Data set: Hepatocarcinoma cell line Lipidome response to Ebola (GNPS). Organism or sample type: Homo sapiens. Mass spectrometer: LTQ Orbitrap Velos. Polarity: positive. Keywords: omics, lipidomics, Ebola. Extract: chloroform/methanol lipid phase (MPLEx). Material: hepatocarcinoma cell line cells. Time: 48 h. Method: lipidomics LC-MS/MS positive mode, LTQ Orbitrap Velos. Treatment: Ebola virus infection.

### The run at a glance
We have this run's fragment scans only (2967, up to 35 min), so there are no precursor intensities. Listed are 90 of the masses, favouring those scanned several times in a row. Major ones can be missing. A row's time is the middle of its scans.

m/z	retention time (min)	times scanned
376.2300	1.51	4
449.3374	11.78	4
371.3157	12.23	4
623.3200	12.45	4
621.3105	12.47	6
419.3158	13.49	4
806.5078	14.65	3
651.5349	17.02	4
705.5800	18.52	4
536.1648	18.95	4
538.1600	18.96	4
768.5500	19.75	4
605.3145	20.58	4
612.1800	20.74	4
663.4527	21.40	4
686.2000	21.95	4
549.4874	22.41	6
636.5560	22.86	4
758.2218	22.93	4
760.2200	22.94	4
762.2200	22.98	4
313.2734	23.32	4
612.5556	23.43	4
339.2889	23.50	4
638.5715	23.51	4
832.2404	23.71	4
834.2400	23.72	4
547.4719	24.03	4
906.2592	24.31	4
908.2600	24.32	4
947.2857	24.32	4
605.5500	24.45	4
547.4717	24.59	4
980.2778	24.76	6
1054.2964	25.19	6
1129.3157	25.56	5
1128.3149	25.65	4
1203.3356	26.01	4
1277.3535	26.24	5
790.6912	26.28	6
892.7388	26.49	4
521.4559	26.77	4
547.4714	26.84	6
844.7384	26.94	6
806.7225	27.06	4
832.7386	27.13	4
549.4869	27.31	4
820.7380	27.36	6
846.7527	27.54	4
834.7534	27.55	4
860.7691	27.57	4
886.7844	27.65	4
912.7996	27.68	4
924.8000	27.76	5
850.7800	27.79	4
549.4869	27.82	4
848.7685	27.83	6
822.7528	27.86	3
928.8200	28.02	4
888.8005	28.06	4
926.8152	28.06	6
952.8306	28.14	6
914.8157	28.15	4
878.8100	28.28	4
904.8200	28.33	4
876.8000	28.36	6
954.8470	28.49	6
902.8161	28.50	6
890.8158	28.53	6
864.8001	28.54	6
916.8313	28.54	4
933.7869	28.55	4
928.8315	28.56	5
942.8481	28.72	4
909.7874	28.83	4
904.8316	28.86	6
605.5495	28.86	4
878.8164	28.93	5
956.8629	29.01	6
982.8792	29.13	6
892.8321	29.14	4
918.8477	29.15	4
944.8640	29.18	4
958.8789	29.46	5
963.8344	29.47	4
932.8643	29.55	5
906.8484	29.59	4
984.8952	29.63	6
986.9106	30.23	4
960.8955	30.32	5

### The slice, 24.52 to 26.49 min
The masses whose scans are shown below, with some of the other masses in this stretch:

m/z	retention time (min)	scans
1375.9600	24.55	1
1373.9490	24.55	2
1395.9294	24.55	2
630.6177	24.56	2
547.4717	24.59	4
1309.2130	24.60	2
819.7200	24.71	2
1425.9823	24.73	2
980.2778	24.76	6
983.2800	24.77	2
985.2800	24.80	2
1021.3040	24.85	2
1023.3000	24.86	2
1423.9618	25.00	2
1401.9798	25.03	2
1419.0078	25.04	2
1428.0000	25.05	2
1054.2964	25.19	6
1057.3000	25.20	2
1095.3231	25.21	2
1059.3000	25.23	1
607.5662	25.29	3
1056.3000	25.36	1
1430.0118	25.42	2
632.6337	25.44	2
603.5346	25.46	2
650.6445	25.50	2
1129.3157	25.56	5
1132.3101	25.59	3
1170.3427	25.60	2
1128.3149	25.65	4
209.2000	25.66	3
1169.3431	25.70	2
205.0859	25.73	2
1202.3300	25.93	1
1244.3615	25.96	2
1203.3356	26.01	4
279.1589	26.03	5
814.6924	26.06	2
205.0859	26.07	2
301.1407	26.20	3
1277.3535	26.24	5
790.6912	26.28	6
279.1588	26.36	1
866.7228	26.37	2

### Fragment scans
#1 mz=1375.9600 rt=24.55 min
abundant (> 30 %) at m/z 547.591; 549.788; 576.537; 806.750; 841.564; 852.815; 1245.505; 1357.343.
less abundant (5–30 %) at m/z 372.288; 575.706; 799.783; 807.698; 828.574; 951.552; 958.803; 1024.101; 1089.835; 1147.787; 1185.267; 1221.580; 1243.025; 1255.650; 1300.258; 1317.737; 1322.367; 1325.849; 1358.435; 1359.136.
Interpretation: Tentative composition C73H142NaO17P2+.

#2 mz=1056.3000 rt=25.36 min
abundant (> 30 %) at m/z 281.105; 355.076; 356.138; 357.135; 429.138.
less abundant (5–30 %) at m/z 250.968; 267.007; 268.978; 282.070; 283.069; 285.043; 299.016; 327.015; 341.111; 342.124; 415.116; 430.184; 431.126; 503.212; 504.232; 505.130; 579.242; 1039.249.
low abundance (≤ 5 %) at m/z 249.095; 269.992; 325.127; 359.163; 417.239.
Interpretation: Reads as siloxane background ion. This scan alone may not settle the call.

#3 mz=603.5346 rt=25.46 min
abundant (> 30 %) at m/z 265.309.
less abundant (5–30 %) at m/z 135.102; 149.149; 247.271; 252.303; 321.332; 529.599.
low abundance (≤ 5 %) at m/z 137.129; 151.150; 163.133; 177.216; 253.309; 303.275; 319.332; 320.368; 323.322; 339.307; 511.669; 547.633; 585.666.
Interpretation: Tentative composition C39H71O4+. Much of the strong signal is not assigned to this ion.

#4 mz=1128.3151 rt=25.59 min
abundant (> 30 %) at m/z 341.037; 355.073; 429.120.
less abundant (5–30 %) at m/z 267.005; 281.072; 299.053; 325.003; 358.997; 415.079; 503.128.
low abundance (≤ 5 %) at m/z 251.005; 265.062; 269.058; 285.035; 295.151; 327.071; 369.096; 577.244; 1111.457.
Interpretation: Reads as siloxane background ion. This scan alone may not settle the call.

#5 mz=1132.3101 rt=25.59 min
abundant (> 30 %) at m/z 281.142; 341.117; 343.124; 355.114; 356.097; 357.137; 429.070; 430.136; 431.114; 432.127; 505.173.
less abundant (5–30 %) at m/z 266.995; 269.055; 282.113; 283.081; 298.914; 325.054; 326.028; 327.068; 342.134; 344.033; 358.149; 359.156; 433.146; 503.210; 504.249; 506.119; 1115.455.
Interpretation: Reads as siloxane background ion. This scan alone may not settle the call.

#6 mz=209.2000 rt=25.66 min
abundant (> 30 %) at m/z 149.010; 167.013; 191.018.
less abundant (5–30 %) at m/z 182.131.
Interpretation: Tentative composition C13H25N2+. This scan alone may not settle the call. Much of the strong signal is not assigned to this ion.

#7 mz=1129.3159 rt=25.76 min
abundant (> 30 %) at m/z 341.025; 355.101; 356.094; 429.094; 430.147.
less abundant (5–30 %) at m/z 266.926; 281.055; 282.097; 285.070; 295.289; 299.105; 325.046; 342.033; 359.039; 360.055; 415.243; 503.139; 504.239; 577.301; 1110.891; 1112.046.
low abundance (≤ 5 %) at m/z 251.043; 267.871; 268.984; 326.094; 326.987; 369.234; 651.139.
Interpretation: Reads as siloxane background ion. This scan alone may not settle the call.

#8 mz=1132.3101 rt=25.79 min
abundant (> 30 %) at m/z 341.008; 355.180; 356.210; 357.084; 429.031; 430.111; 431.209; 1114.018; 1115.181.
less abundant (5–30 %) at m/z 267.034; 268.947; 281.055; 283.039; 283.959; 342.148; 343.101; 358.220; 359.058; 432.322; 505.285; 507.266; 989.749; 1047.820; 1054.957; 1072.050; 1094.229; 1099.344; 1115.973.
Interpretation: Reads as siloxane background ion. This scan alone may not settle the call.

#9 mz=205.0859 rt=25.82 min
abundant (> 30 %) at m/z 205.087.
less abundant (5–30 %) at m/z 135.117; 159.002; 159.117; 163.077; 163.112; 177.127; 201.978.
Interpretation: Tentative composition C12H13O3+. This scan alone may not settle the call.

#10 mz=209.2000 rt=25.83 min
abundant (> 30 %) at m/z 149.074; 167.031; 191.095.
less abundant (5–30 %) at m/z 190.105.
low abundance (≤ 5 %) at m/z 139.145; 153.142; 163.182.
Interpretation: Tentative composition C13H25N2+. This scan alone may not settle the call. Much of the strong signal is not assigned to this ion.

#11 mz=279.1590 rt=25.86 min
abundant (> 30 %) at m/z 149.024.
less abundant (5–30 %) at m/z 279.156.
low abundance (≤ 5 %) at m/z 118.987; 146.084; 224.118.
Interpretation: C16H23O4+; most likely C16H22O4 as [M+H]+. No structure assigned. Class: Benzene and substituted derivatives.
Assigned peaks:
149.024 = C8H5O3+ (loss of C8H18O)
Candidates for C16H22O4 [M+H]+, with the chance of each:
0.26 Octyl hydrogen phthalate, CCCCCCCCOC(=O)c1ccccc1C(=O)O
0.07 Dibutyl phthalate, CCCCOC(=O)c1ccccc1C(=O)OCCCC
0.06 Diisobutyl phthalate, CC(C)COC(=O)c1ccccc1C(=O)OCC(C)C
0.61 none of these

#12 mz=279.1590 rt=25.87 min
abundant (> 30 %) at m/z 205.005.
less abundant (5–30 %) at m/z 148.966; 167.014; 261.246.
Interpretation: Composition C16H23O4+; not identified further. This scan alone may not settle the call. Much of the strong signal is not assigned to this ion.

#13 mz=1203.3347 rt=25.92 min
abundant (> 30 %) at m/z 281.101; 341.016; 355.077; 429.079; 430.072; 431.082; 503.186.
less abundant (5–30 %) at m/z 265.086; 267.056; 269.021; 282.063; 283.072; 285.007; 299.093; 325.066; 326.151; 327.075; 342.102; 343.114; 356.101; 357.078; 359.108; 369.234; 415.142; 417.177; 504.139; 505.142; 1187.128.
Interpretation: Reads as siloxane background ion. This scan alone may not settle the call.

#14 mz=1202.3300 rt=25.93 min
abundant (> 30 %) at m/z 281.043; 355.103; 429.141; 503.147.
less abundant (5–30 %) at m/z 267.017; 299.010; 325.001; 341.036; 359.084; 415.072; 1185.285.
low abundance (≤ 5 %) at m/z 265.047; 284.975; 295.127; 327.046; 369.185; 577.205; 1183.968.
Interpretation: Reads as siloxane background ion. This scan alone may not settle the call.

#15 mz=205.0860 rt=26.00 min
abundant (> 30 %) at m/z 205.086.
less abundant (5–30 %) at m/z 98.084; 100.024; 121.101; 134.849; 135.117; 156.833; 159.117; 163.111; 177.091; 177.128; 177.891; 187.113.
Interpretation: Tentative composition C12H13O3+. This scan alone may not settle the call.

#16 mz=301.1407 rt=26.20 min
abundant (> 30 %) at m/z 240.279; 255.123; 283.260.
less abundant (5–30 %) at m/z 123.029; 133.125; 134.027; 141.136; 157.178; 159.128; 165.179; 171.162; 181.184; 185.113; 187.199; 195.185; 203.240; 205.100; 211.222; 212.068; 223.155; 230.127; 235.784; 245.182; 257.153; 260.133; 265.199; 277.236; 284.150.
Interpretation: Tentative composition C16H22NaO4+. This scan alone may not settle the call. Much of the strong signal is not assigned to this ion.

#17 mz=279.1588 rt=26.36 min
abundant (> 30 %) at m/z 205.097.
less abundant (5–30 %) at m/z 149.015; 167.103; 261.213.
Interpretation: Composition C16H23O4+; not identified further. This scan alone may not settle the call. Much of the strong signal is not assigned to this ion.

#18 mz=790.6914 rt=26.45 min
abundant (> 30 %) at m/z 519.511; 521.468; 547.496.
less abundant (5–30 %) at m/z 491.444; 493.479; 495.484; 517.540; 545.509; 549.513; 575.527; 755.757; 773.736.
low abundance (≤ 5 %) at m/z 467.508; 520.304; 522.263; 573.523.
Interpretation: Tentative composition C49H92NO6+.

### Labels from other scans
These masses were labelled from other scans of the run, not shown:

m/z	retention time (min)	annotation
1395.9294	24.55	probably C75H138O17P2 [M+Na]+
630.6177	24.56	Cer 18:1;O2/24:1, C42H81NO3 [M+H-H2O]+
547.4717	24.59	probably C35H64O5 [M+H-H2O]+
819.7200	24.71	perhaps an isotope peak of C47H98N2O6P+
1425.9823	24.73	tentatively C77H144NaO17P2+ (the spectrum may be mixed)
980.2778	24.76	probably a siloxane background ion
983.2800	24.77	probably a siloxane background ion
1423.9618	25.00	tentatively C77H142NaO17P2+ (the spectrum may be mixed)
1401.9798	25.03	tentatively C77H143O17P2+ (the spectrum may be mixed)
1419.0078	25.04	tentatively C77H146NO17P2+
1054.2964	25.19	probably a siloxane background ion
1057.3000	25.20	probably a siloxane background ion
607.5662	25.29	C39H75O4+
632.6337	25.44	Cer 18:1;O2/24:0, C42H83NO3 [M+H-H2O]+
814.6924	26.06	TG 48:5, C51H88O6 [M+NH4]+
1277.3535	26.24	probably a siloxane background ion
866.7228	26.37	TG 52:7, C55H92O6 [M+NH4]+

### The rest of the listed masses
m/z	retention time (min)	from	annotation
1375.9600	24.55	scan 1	tentatively C73H142NaO17P2+
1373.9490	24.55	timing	probably [M+H]+ of the molecule that gives 1395.9294 (C75H138O17P2)
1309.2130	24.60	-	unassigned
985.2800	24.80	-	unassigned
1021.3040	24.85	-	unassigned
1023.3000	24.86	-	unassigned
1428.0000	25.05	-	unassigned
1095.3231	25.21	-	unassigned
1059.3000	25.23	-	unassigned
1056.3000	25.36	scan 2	probably a siloxane background ion
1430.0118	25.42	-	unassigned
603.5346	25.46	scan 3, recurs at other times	tentatively C39H71O4+ (the spectrum may be mixed) (perhaps background, or a peak's tail)
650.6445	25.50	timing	probably [M+H]+ of the molecule that gives 632.6337 (Cer 18:1;O2/24:0)
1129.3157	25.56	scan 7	probably a siloxane background ion
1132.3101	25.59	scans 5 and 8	probably a siloxane background ion
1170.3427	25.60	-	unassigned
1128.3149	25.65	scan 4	probably a siloxane background ion
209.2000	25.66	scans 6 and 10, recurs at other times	tentatively C13H25N2+ (the spectrum may be mixed) (perhaps background, or a peak's tail)
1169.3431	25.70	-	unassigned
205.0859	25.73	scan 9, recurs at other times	tentatively C12H13O3+ (perhaps background, or a peak's tail)
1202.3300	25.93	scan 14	probably a siloxane background ion
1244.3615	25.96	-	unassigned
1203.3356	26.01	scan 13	probably a siloxane background ion
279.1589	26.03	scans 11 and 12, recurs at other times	probably C16H22O4 [M+H]+ (perhaps background, or a peak's tail)
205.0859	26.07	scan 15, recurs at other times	tentatively C12H13O3+ (perhaps background, or a peak's tail)
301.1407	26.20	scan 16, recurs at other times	tentatively C16H22NaO4+ (the spectrum may be mixed) (perhaps background, or a peak's tail)
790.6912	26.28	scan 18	tentatively C49H92NO6+
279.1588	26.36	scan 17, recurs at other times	probably C16H23O4+ (the spectrum may be mixed) (perhaps background, or a peak's tail)

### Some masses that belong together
- At 24.55 min, 2 masses probably come from one molecule, C75H138O17P2: 1395.9294 [M+Na]+ and 1373.9490 [M+H]+.
- At 25.44 min, 2 masses probably come from one molecule, Cer 18:1;O2/24:0 (C42H83NO3): 632.6337 [M+H-H2O]+ and 650.6445 [M+H]+.